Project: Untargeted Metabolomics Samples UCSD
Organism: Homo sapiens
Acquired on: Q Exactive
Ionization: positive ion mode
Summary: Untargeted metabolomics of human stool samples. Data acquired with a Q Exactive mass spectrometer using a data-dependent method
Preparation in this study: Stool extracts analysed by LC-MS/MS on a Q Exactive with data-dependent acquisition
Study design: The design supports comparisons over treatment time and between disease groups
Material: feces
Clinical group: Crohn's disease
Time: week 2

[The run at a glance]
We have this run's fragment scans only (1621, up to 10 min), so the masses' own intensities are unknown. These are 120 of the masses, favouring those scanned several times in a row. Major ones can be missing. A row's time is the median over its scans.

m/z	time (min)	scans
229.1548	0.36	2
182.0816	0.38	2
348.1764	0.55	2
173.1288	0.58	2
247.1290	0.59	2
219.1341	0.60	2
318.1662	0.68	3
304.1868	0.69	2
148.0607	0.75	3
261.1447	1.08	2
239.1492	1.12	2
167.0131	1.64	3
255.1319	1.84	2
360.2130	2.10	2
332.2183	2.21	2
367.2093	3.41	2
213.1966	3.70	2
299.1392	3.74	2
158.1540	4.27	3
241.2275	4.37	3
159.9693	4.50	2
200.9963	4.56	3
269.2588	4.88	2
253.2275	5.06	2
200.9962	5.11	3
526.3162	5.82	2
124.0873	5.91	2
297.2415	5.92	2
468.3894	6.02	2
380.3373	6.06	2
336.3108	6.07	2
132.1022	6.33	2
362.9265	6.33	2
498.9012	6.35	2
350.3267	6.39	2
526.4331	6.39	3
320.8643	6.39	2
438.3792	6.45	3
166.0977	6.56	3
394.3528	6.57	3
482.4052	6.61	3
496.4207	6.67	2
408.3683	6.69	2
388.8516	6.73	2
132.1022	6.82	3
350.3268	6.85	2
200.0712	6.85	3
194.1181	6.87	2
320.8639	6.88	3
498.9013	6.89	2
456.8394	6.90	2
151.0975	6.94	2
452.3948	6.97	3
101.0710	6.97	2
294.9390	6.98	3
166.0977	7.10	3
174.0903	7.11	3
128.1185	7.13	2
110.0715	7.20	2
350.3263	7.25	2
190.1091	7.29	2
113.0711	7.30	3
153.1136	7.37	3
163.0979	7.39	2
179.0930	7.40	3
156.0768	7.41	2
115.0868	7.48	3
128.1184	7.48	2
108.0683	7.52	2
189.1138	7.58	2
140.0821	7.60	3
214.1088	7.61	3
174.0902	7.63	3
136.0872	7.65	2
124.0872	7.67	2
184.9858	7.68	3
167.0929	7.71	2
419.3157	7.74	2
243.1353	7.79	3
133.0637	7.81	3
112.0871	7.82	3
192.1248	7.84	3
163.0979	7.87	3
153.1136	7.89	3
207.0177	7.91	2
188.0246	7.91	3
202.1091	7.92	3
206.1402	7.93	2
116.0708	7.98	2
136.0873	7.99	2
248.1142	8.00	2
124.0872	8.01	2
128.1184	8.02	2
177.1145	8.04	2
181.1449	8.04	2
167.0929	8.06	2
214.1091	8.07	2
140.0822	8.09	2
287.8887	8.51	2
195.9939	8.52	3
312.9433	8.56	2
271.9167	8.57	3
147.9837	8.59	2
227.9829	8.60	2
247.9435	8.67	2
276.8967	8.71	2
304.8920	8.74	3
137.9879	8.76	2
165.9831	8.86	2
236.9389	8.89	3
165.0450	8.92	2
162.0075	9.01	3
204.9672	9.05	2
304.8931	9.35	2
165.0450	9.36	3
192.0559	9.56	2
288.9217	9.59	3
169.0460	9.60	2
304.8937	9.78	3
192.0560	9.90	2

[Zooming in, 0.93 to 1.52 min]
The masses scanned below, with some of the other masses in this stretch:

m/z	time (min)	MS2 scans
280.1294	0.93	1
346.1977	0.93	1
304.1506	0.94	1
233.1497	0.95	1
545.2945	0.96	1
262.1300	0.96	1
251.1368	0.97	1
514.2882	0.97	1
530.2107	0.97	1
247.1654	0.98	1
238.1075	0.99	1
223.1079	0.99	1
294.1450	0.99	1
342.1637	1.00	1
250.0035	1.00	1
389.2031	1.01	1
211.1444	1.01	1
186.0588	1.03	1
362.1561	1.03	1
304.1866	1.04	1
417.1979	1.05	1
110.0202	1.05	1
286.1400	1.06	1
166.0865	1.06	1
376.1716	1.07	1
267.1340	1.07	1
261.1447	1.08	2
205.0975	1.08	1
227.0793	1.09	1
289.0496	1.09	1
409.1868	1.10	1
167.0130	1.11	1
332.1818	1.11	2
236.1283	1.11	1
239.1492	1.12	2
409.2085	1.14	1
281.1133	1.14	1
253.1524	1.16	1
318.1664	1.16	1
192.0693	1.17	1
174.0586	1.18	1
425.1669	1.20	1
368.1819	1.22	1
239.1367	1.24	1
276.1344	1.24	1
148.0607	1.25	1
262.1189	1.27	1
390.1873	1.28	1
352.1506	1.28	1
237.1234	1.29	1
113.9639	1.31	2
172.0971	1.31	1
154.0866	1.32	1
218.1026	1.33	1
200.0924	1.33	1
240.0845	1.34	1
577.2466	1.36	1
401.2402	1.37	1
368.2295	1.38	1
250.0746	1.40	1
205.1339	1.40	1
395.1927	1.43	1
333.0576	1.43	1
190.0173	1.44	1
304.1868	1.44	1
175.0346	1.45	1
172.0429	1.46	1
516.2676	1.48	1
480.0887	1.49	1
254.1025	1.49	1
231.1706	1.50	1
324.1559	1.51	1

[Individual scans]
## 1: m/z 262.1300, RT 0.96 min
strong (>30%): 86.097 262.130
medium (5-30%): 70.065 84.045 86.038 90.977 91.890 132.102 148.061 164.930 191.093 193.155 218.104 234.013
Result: Best ion formula, uncertain: C12H16N5O2+. A better scan would help confirm this.
Peak formulas, by exact mass: m/z 262.130 C12H16N5O2+ (precursor); m/z 218.104 C10H12N5O+ (C2H4O lost); m/z 191.093 C9H11N4O+ (C3H5NO lost); m/z 86.097 C5H12N+ (C7H4N4O2 lost); m/z 84.045 C4H6NO+ (C8H10N4O lost); m/z 70.065 C4H8N+ (C8H8N4O2 lost)

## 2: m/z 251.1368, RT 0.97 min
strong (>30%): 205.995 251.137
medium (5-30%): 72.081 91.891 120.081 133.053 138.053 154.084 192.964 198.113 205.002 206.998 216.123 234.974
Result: Composition C11H20N2NaO3+; not identified further. A better scan would help confirm this. Some main peaks are unassigned, so the spectrum may be mixed.

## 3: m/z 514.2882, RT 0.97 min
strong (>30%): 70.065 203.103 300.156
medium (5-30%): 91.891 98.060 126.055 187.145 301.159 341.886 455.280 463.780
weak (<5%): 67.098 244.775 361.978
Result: Small ions: 126.055 C6H8NO2+, 98.060 C5H8NO+, 70.065 C4H8N+.

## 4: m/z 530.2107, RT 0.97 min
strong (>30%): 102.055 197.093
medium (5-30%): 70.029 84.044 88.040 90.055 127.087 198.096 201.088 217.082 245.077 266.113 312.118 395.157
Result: Small ions: 127.087 C6H11N2O+, 102.055 C4H8NO2+, 90.055 C3H8NO2+, 88.040 C3H6NO2+, 84.044 C4H6NO+, 70.029 C3H4NO+.

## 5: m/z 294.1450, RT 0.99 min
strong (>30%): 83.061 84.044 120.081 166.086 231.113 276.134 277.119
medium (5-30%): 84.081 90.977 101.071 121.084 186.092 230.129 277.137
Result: Tentatively Gln-Phe, NC(=O)CCC(N)C(=O)NC(Cc1ccccc1)C(=O)O or a related isomer (C14H19N3O4, [M+H]+).
Peak formulas, by exact mass: m/z 277.119 C14H17N2O4+ (NH3 lost); m/z 276.134 C14H18N3O3+ (H2O lost); m/z 231.113 C13H15N2O2+ (CH5NO2 lost); m/z 230.129 C13H16N3O+ (CH2O2 + H2O lost); m/z 186.092 C12H12NO+ (C2H8N2O3 lost); m/z 166.086 C9H12NO2+ (C5H8N2O2 lost); m/z 120.081 C8H10N+ (C6H10N2O4 lost); m/z 101.071 C4H9N2O+ (C10H11NO3 lost); m/z 84.081 C5H10N+; m/z 84.044 C4H6NO+; m/z 83.061 C4H7N2+

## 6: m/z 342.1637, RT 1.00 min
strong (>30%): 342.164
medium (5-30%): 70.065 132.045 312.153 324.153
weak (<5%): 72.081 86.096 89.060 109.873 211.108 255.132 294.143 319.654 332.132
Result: C13H25N3NaO6+; most likely C13H25N3O6 as [M+Na]+. No structure assigned.
Peak formulas, by exact mass: m/z 342.164 C13H25N3NaO6+ (precursor); m/z 324.153 C13H23N3NaO5+ (H2O lost); m/z 312.153 C12H23N3NaO5+ (CH2O lost); m/z 294.143 C12H21N3NaO4+ (CH4O2 lost); m/z 255.132 C10H20N2NaO4+ (C3H5NO2 lost); m/z 211.108 C10H15N2O3+; m/z 132.045 C8H6NO+; m/z 89.060 C4H9O2+; m/z 86.096 C5H12N+; m/z 72.081 C4H10N+; m/z 70.065 C4H8N+

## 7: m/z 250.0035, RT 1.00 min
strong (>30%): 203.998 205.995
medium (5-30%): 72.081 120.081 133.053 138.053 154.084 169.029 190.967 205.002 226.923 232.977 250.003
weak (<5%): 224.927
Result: [M+H]+ of C9H9Cl2NO3; best candidate, uncertain: NC(Cc1cc(Cl)c(O)c(Cl)c1)C(=O)O. Class: Carboxylic acids and derivatives.
Peak formulas, by exact mass: m/z 250.003 C9H10Cl2NO3+ (precursor); m/z 232.977 C9H7Cl2O3+ (NH3 lost); m/z 203.998 C8H8Cl2NO+ (CH2O2 lost); m/z 190.967 C7H5Cl2O2+ (C2H5NO lost); m/z 120.081 C8H10N+ (CCl2O3 lost)
Ranked candidates for C9H9Cl2NO3 [M+H]+: NC(Cc1cc(Cl)c(O)c(Cl)c1)C(=O)O, p=0.60; 2-amino-3-(2,6-dichloro-4-hydroxyphenyl)propanoic acid, NC(Cc1c(Cl)cc(O)cc1Cl)C(=O)O, p=0.05; not listed, p=0.35

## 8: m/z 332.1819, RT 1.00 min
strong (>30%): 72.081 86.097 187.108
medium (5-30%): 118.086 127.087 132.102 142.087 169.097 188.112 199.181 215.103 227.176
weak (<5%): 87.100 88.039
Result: Tentatively Asp-Val-Val, CC(C)C(NC(=O)C(NC(=O)C(N)CC(=O)O)C(C)C)C(=O)O or a related isomer (C14H25N3O6, [M+H]+). Class: Polypeptides.
Peak formulas, by exact mass: m/z 227.176 C12H23N2O2+ (C2H3NO4 lost); m/z 215.103 C9H15N2O4+ (C5H11NO2 lost); m/z 199.181 C11H23N2O+ (C3H3NO5 lost); m/z 187.108 C8H15N2O3+ (C6H11NO3 lost); m/z 169.097 C8H13N2O2+ (C6H13NO4 lost); m/z 142.087 C7H12NO2+ (C7H14N2O4 lost); m/z 132.102 C6H14NO2+; m/z 127.087 C6H11N2O+; m/z 118.086 C5H12NO2+; m/z 88.039 C3H6NO2+; m/z 86.097 C5H12N+; m/z 72.081 C4H10N+

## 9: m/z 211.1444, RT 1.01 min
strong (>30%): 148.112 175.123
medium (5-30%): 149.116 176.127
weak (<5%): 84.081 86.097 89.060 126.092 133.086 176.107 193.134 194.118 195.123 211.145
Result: Composition C11H19N2O2+; not identified further.
Peak formulas, by exact mass: m/z 211.145 C11H19N2O2+ (precursor); m/z 175.123 C11H15N2+ (2 H2O lost); m/z 148.112 C10H14N+ (CH5NO2 lost); m/z 86.097 C5H12N+ (C6H7NO2 lost); m/z 84.081 C5H10N+ (C6H9NO2 lost)

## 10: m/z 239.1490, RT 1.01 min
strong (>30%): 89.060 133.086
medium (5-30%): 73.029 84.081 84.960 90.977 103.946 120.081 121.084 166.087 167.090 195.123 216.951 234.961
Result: C10H23O6+; most likely C10H22O6 as [M+H]+. No structure assigned.
Peak formulas, by exact mass: m/z 195.123 C8H19O5+ (C2H4O lost); m/z 133.086 C6H13O3+ (C4H10O3 lost); m/z 89.060 C4H9O2+ (C6H14O4 lost); m/z 73.029 C3H5O2+
Ranked candidates for C10H22O6 [M+H]+: pentaethylene glycol, OCCOCCOCCOCCOCCO, p=0.44; not listed, p=0.56

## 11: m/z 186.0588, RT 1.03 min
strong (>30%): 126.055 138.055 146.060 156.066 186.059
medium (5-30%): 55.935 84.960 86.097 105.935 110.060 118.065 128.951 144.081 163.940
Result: Neutral losses: CH4S to 138.055. Small ions: 138.055 C7H8NO2+, 126.055 C6H8NO2+, 110.060 C6H8NO+.

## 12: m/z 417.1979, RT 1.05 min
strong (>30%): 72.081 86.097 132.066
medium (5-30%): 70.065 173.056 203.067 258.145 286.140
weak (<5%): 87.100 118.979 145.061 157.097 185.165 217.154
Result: C17H29N4O8+; most likely C17H28N4O8 as [M+H]+. No structure assigned.
Peak formulas, by exact mass: m/z 286.140 C12H20N3O5+ (C5H9NO3 lost); m/z 258.145 C11H20N3O4+ (C6H9NO4 lost); m/z 217.154 C10H21N2O3+; m/z 203.067 C7H11N2O5+; m/z 185.165 C10H21N2O+; m/z 173.056 C6H9N2O4+; m/z 145.061 C5H9N2O3+; m/z 132.066 C5H10NO3+; m/z 86.097 C5H12N+; m/z 72.081 C4H10N+; m/z 70.065 C4H8N+

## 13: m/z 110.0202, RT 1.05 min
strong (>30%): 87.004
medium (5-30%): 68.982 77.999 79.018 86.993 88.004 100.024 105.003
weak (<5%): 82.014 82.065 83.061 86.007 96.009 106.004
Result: Likely inorganic or metal-containing ion.

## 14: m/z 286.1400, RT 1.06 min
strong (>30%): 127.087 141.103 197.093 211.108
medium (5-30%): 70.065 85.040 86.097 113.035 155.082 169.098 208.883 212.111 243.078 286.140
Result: C12H20N3O5+; most likely C12H19N3O5 as [M+H]+. No structure assigned. Class: Carboxylic acids and derivatives.
Peak formulas, by exact mass: m/z 286.140 C12H20N3O5+ (precursor); m/z 211.108 C10H15N2O3+ (C2H5NO2 lost); m/z 197.093 C9H13N2O3+ (C3H7NO2 lost); m/z 169.098 C8H13N2O2+ (C4H7NO3 lost); m/z 155.082 C7H11N2O2+ (C5H9NO3 lost); m/z 141.103 C7H13N2O+ (C5H7NO4 lost); m/z 127.087 C6H11N2O+ (C6H9NO4 lost); m/z 113.035 C4H5N2O2+ (C8H15NO3 lost); m/z 86.097 C5H12N+; m/z 85.040 C3H5N2O+; m/z 70.065 C4H8N+

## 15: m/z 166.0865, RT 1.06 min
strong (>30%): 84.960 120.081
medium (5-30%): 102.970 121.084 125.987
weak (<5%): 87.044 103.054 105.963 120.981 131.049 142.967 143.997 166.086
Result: Composition C9H12NO2+; not identified further. A better scan would help confirm this. Some main peaks are unassigned, so the spectrum may be mixed.

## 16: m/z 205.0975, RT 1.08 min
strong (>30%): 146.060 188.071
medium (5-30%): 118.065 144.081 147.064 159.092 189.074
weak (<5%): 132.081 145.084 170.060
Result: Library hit: Tryptophan; C11H12N2O2; [M+H]+; C(c1c[nH]c2ccccc12)C(N)C(=O)O. Could also be O=C(O)CNCc1c[nH]c2ccccc12.
Peak formulas, by exact mass: m/z 188.071 C11H10NO2+ (NH3 lost); m/z 170.060 C11H8NO+ (H2O + NH3 lost); m/z 159.092 C10H11N2+ (CH2O2 lost); m/z 146.060 C9H8NO+ (C2H5NO lost); m/z 144.081 C10H10N+ (CH3NO2 lost); m/z 132.081 C9H10N+ (C2H3NO2 lost); m/z 118.065 C8H8N+ (C3H5NO2 lost)

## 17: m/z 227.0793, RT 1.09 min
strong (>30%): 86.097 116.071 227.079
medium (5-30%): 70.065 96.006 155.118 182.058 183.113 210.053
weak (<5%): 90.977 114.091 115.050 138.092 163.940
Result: Comes out with scan 16, and the two masses fit one molecule, C11H12N2O2, as [M+H]+ there and [M+Na]+ here. [M+Na]+ of C11H12N2O2; best candidate, uncertain: Tryptophan, NC(Cc1c[nH]c2ccccc12)C(=O)O.
Peak formulas, by exact mass: m/z 227.079 C11H12N2NaO2+ (precursor); m/z 210.053 C11H9NNaO2+ (NH3 lost); m/z 182.058 C10H9NNaO+ (CH3NO lost); m/z 116.071 C5H10NO2+ (C6H2NNa lost); m/z 96.006 C2H3NNaO2+ (C9H9N lost); m/z 70.065 C4H8N+ (C7H4NNaO2 lost)
Ranked candidates for C11H12N2O2 [M+Na]+: Tryptophan, NC(Cc1c[nH]c2ccccc12)C(=O)O, p=0.57; not listed, p=0.43

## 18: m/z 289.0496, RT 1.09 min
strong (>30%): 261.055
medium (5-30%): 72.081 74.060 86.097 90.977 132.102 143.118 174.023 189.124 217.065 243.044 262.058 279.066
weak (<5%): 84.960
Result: Best ion formula, uncertain: C18H9O4+.
Peak formulas, by exact mass: m/z 261.055 C17H9O3+ (CO lost); m/z 217.065 C16H9O+ (C2O3 lost)

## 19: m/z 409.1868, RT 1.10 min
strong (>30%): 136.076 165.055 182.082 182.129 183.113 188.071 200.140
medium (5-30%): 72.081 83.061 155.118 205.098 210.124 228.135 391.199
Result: Comes out with scan 16, and together they fit one molecule, C11H12N2O2, as [M+H]+ there and [2M+H]+ here. That would make the ion C22H25N4O4+.
Peak formulas, by exact mass: m/z 228.135 C10H18N3O3+ (C12H7NO lost); m/z 210.124 C10H16N3O2+ (C12H9NO2 lost); m/z 205.098 C11H13N2O2+; m/z 200.140 C9H18N3O2+; m/z 188.071 C11H10NO2+; m/z 183.113 C9H15N2O2+; m/z 182.129 C9H16N3O+; m/z 182.082 C9H12NO3+; m/z 165.055 C9H9O3+; m/z 155.118 C8H15N2O+; m/z 136.076 C8H10NO+; m/z 83.061 C4H7N2+; m/z 72.081 C4H10N+
Ranked candidates for C22H24N4O4 [M+H]+: NCC(=O)NC(Cc1ccccc1)C(=O)NC(Cc1c[nH]c2ccccc12)C(=O)O, p=0.27; NC(Cc1ccccc1)C(=O)NCC(=O)NC(Cc1c[nH]c2ccccc12)C(=O)O, p=0.07; not listed, p=0.66

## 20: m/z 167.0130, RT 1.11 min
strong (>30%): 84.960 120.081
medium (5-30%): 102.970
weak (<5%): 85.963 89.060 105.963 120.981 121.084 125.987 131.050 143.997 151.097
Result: Likely calcium adduct ion: CaC5H7N2O2+.

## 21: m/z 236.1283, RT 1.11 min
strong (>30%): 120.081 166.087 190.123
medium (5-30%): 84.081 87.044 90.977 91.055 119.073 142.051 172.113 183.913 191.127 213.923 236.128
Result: Composition C13H18NO3+; not identified further. Class: Carboxylic acids and derivatives. Possibly formed in the source.
Peak formulas, by exact mass: m/z 236.128 C13H18NO3+ (precursor); m/z 190.123 C12H16NO+ (CH2O2 lost); m/z 172.113 C12H14N+ (CH2O2 + H2O lost); m/z 166.087 C9H12NO2+ (C4H6O lost); m/z 142.051 C6H8NO3+ (C7H10 lost); m/z 120.081 C8H10N+ (C5H8O3 lost); m/z 119.073 C8H9N+•; m/z 91.055 C7H7+ (C6H11NO3 lost); m/z 87.044 C4H7O2+ (C9H11NO lost); m/z 84.081 C5H10N+ (C8H8O3 lost)

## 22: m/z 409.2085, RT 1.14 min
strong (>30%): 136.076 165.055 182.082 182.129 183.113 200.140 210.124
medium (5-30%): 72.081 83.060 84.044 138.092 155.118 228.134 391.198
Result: [M+H]+ of C19H28N4O6; probably Gln-Val-Tyr, CC(C)C(NC(=O)C(N)CCC(N)=O)C(=O)NC(Cc1ccc(O)cc1)C(=O)O or a near isomer.
Peak formulas, by exact mass: m/z 391.198 C19H27N4O5+ (H2O lost); m/z 228.134 C10H18N3O3+ (C9H11NO3 lost); m/z 210.124 C10H16N3O2+ (C9H13NO4 lost); m/z 200.140 C9H18N3O2+; m/z 183.113 C9H15N2O2+; m/z 182.129 C9H16N3O+; m/z 182.082 C9H12NO3+; m/z 165.055 C9H9O3+; m/z 155.118 C8H15N2O+; m/z 138.092 C8H12NO+; m/z 136.076 C8H10NO+; m/z 84.044 C4H6NO+; m/z 83.060 C4H7N2+; m/z 72.081 C4H10N+

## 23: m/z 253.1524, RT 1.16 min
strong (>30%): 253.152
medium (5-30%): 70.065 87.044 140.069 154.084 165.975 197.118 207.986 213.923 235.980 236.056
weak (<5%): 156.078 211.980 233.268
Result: C11H22N2NaO3+; most likely C11H22N2O3 as [M+Na]+. No structure assigned.

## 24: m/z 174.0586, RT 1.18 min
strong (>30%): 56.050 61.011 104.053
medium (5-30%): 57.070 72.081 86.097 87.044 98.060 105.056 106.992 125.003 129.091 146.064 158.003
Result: [M+H-H2O]+ of C7H13NO3S, probably N-acetyl-dl-methionine, CSCCC(NC(C)=O)C(=O)O. Class: Carboxylic acids and derivatives.
Peak formulas, by exact mass: m/z 146.064 C6H12NOS+ (CO lost); m/z 104.053 C4H10NS+ (C3H2O2 lost); m/z 98.060 C5H8NO+ (C2H4OS lost); m/z 87.044 C4H7O2+ (C3H5NS lost); m/z 86.097 C5H12N+ (C2O2S lost); m/z 72.081 C4H10N+ (C3H2O2S lost); m/z 61.011 C2H5S+ (C5H7NO2 lost); m/z 57.070 C4H9+ (C3H3NO2S lost); m/z 56.050 C3H6N+ (C4H6O2S lost)
Ranked candidates for C7H13NO3S [M+H-H2O]+: N-acetyl-dl-methionine, CSCCC(NC(C)=O)C(=O)O, p=0.72; not listed, p=0.28

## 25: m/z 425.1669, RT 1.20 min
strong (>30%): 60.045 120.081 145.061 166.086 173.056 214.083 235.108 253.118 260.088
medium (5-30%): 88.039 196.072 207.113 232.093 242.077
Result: C18H25N4O8+; most likely C18H24N4O8 as [M+H]+. No structure assigned. Class: Polypeptides.
Peak formulas, by exact mass: m/z 260.088 C9H14N3O6+ (C9H11NO2 lost); m/z 253.118 C12H17N2O4+ (C6H8N2O4 lost); m/z 242.077 C9H12N3O5+ (C9H13NO3 lost); m/z 235.108 C12H15N2O3+ (C6H10N2O5 lost); m/z 232.093 C8H14N3O5+ (C10H11NO3 lost); m/z 214.083 C8H12N3O4+; m/z 207.113 C11H15N2O2+; m/z 196.072 C8H10N3O3+; m/z 173.056 C6H9N2O4+; m/z 166.086 C9H12NO2+; m/z 145.061 C5H9N2O3+; m/z 120.081 C8H10N+; m/z 88.039 C3H6NO2+; m/z 60.045 C2H6NO+
Ranked candidates for C18H24N4O8 [M+H]+: NC(CC(=O)O)C(=O)NCC(=O)NC(CO)C(=O)NC(Cc1ccccc1)C(=O)O (in silico), p=0.05; NCC(=O)NC(CC(=O)O)C(=O)NC(CO)C(=O)NC(Cc1ccccc1)C(=O)O (in silico), p=0.05; not listed, p=0.90

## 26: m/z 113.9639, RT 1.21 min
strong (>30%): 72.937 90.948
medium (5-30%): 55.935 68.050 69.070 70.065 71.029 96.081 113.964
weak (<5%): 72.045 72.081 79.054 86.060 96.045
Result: Likely iron adduct ion: FeC2H4NO+.

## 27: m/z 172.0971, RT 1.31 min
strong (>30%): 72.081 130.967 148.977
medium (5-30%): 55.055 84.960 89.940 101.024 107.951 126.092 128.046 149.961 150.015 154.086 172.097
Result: Composition C8H14NO3+; not identified further. Possibly formed in the source.
Peak formulas, by exact mass: m/z 172.097 C8H14NO3+ (precursor); m/z 154.086 C8H12NO2+ (H2O lost); m/z 126.092 C7H12NO+ (CH2O2 lost); m/z 101.024 C4H5O3+ (C4H9N lost); m/z 72.081 C4H10N+ (C4H4O3 lost); m/z 55.055 C4H7+ (C4H7NO3 lost)

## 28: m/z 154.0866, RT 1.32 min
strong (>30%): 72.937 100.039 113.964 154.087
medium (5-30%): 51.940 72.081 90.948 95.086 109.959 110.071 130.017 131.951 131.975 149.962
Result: Best ion formula, uncertain: C8H12NO2+. Possibly formed in the source.

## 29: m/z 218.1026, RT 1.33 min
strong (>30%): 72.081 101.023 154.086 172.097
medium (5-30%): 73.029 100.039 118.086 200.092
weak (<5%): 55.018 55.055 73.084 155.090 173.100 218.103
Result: [M+H]+ of C9H15NO5, probably 2-(3-carboxypropanoylamino)-3-methylbutanoic acid, CC(C)C(NC(=O)CCC(=O)O)C(=O)O. Class: Carboxylic acids and derivatives.
Peak formulas, by exact mass: m/z 218.103 C9H16NO5+ (precursor); m/z 200.092 C9H14NO4+ (H2O lost); m/z 172.097 C8H14NO3+ (CH2O2 lost); m/z 154.086 C8H12NO2+ (CH2O2 + H2O lost); m/z 118.086 C5H12NO2+ (piece *NC(C(=O)O)C(C)C); m/z 101.023 C4H5O3+ (piece *C(=O)CCC(=O)O); m/z 100.039 C4H6NO2+ (C5H10O3 lost); m/z 73.029 C3H5O2+ (C6H11NO3 lost); m/z 72.081 C4H10N+ valine immonium; m/z 55.055 C4H7+ (C5H9NO5 lost)
Ranked candidates for C9H15NO5 [M+H]+: 2-(3-carboxypropanoylamino)-3-methylbutanoic acid, CC(C)C(NC(=O)CCC(=O)O)C(=O)O, p=0.73; not listed, p=0.27

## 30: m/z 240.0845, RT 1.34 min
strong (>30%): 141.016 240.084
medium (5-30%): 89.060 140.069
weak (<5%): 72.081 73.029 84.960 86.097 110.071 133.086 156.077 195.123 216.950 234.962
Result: Appears at about the same time as scan 29, and the two masses fit one molecule, C9H15NO5, as [M+H]+ there and [M+Na]+ here. That would make the ion C9H15NNaO5+.
Peak formulas, by exact mass: m/z 240.084 C9H15NNaO5+ (precursor); m/z 141.016 C4H6NaO4+ (C5H9NO lost); m/z 140.069 C5H11NNaO2+ (C4H4O3 lost); m/z 133.086 C6H13O3+ (C3H2NNaO2 lost); m/z 89.060 C4H9O2+ (C5H6NNaO3 lost); m/z 86.097 C5H12N+ (C4H3NaO5 lost); m/z 73.029 C3H5O2+ (C6H10NNaO3 lost); m/z 72.081 C4H10N+ (C5H5NaO5 lost)
Ranked candidates for C9H15NO5 [M+Na]+: 2-(3-carboxypropanoylamino)-3-methylbutanoic acid, CC(C)C(NC(=O)CCC(=O)O)C(=O)O, p=0.24; not listed, p=0.76

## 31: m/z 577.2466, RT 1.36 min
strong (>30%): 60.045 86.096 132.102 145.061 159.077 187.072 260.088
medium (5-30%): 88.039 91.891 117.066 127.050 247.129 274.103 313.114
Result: C22H37N6O12+; most likely C22H36N6O12 as [M+H]+. No structure assigned. Class: Carboxylic acids and derivatives.
Peak formulas, by exact mass: m/z 274.103 C10H16N3O6+; m/z 260.088 C9H14N3O6+; m/z 247.129 C10H19N2O5+; m/z 187.072 C7H11N2O4+; m/z 159.077 C6H11N2O3+; m/z 145.061 C5H9N2O3+; m/z 132.102 C6H14NO2+; m/z 127.050 C5H7N2O2+; m/z 117.066 C4H9N2O2+; m/z 88.039 C3H6NO2+; m/z 86.096 C5H12N+; m/z 60.045 C2H6NO+

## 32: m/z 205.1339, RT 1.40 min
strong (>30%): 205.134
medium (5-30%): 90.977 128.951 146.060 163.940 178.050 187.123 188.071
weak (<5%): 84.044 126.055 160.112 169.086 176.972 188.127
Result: Best ion formula, uncertain: C12H17N2O+.

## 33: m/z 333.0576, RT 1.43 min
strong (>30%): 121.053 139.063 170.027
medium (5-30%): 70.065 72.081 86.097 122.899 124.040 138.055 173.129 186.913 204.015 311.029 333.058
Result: Formula candidates: C12H17N2O5S2+, score 0.61. Top candidate: [M+H]+ of C12H16N2O5S2. If C12H17N2O5S2+: peaks explained: 204.015 C7H10NO2S2+, 170.027 C7H8NO2S+, 138.055 C7H8NO2+, 124.040 C6H6NO2+, 86.097 C5H12N+, 72.081 C4H10N+, 70.065 C4H8N+. Neutral losses: C5H7NO3 to 204.015.

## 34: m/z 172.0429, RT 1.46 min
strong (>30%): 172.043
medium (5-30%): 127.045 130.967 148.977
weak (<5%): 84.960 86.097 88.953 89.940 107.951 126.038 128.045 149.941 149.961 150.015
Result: Best ion formula, uncertain: C7H10NO2S+. The call may need more than this one scan.

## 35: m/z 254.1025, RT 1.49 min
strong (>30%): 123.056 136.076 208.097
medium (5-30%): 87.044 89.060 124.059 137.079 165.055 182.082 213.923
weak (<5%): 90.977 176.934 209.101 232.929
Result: N-Lactoyl-tyrosine (N-Lac-Tyr), CC(O)C(=O)NC(Cc1ccc(O)cc1)C(=O)O or a close isomer (C12H15NO5, [M+H]+).
Peak formulas, by exact mass: m/z 208.097 C11H14NO3+ (CH2O2 lost); m/z 182.082 C9H12NO3+ (C3H4O2 lost); m/z 165.055 C9H9O3+ (C3H7NO2 lost); m/z 136.076 C8H10NO+ (C4H6O4 lost); m/z 89.060 C4H9O2+ (C8H7NO3 lost); m/z 87.044 C4H7O2+ (C8H9NO3 lost)
Ranked candidates for C12H15NO5 [M+H]+: N-Lactoyl-tyrosine (N-Lac-Tyr), CC(O)C(=O)NC(Cc1ccc(O)cc1)C(=O)O, p=0.43; not listed, p=0.57

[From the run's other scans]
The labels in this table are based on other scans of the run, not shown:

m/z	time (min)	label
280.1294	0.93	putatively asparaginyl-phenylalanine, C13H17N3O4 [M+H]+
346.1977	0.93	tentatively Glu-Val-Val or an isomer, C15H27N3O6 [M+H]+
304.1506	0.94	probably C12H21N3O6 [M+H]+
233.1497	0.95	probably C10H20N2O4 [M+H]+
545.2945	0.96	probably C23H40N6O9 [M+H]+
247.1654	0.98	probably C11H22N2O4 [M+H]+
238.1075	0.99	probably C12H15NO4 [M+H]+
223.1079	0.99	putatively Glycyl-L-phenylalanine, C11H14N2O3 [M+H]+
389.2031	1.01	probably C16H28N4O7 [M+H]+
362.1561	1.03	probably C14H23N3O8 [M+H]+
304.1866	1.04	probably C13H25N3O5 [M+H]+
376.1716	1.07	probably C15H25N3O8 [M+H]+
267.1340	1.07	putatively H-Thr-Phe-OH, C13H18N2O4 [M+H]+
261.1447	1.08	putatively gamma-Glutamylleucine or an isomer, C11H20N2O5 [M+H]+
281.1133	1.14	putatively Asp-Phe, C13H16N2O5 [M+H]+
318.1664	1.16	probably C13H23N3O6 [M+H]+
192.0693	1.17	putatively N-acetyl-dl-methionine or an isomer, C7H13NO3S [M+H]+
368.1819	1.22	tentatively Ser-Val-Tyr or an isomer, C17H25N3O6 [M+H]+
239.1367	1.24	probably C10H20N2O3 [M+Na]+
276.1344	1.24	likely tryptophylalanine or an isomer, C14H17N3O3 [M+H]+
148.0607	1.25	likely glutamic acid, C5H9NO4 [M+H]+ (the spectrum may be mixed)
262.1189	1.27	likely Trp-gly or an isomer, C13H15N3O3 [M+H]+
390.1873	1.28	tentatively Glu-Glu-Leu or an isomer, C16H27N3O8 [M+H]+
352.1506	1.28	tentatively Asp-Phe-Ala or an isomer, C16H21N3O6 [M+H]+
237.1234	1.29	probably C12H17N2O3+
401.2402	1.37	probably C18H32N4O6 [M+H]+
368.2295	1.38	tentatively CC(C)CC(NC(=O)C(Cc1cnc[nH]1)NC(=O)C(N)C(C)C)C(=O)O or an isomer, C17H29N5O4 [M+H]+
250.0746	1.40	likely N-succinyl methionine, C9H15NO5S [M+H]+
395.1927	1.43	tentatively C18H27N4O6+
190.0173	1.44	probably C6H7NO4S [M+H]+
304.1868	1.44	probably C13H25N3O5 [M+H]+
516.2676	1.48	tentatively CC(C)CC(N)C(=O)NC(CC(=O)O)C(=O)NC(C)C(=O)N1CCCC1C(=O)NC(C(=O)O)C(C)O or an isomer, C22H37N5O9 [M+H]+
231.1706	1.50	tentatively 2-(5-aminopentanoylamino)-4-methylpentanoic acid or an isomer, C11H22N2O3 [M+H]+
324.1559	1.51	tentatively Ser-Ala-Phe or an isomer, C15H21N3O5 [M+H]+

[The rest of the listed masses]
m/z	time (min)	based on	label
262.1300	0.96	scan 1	tentatively C12H16N5O2+
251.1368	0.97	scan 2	probably C11H20N2NaO3+ (the spectrum may be mixed)
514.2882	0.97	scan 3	no label
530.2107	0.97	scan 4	no label
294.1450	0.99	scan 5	tentatively Gln-Phe or an isomer, C14H19N3O4 [M+H]+
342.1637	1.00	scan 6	probably C13H25N3O6 [M+Na]+
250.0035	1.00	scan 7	tentatively NC(Cc1cc(Cl)c(O)c(Cl)c1)C(=O)O, C9H9Cl2NO3 [M+H]+
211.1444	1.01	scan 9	C11H19N2O2+
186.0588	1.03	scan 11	no label
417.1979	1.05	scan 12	probably C17H28N4O8 [M+H]+
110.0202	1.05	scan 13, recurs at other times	probably an inorganic or metal-containing ion (perhaps background, or a peak's tail)
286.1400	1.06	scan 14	probably C12H19N3O5 [M+H]+
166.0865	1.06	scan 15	probably C9H12NO2+ (the spectrum may be mixed)
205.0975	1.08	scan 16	putatively Tryptophan or an isomer, C11H12N2O2 [M+H]+
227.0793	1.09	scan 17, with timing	probably [M+Na]+ of the molecule that gives 205.0975 (putatively Tryptophan or an isomer)
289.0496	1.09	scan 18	tentatively C18H9O4+
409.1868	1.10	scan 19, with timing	probably [2M+H]+ of the molecule that gives 205.0975 (putatively Tryptophan or an isomer)
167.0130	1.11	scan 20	probably a calcium adduct ion
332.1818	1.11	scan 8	tentatively Asp-Val-Val or an isomer, C14H25N3O6 [M+H]+
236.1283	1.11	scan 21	C13H18NO3+
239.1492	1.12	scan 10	probably C10H22O6 [M+H]+
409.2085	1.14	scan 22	likely Gln-Val-Tyr or an isomer, C19H28N4O6 [M+H]+
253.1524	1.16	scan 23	probably C11H22N2O3 [M+Na]+
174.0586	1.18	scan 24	likely N-acetyl-dl-methionine, C7H13NO3S [M+H-H2O]+
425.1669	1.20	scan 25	probably C18H24N4O8 [M+H]+
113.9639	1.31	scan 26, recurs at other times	probably an iron adduct ion (perhaps background, or a peak's tail)
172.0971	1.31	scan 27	C8H14NO3+
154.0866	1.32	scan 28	tentatively C8H12NO2+
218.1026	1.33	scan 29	likely 2-(3-carboxypropanoylamino)-3-methylbutanoic acid, C9H15NO5 [M+H]+
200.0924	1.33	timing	probably [M+H-H2O]+ of the molecule that gives 218.1026 (C9H15NO5)
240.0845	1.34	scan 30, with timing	probably [M+Na]+ of the molecule that gives 218.1026 (C9H15NO5)
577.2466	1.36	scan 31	probably C22H36N6O12 [M+H]+
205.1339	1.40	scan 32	tentatively C12H17N2O+
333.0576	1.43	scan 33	no label
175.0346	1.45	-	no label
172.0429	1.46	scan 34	tentatively C7H10NO2S+
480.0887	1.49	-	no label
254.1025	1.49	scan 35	N-Lactoyl-tyrosine (N-Lac-Tyr) or an isomer, C12H15NO5 [M+H]+

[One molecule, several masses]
- At 1.08 min, 3 masses probably come from one molecule, putatively Tryptophan or an isomer (C11H12N2O2): 205.0975 [M+H]+, 227.0793 [M+Na]+ and 409.1868 [2M+H]+.
- At 1.33 min, 3 masses probably come from one molecule, likely 2-(3-carboxypropanoylamino)-3-methylbutanoic acid (C9H15NO5): 218.1026 [M+H]+, 240.0845 [M+Na]+ and 200.0924 [M+H-H2O]+.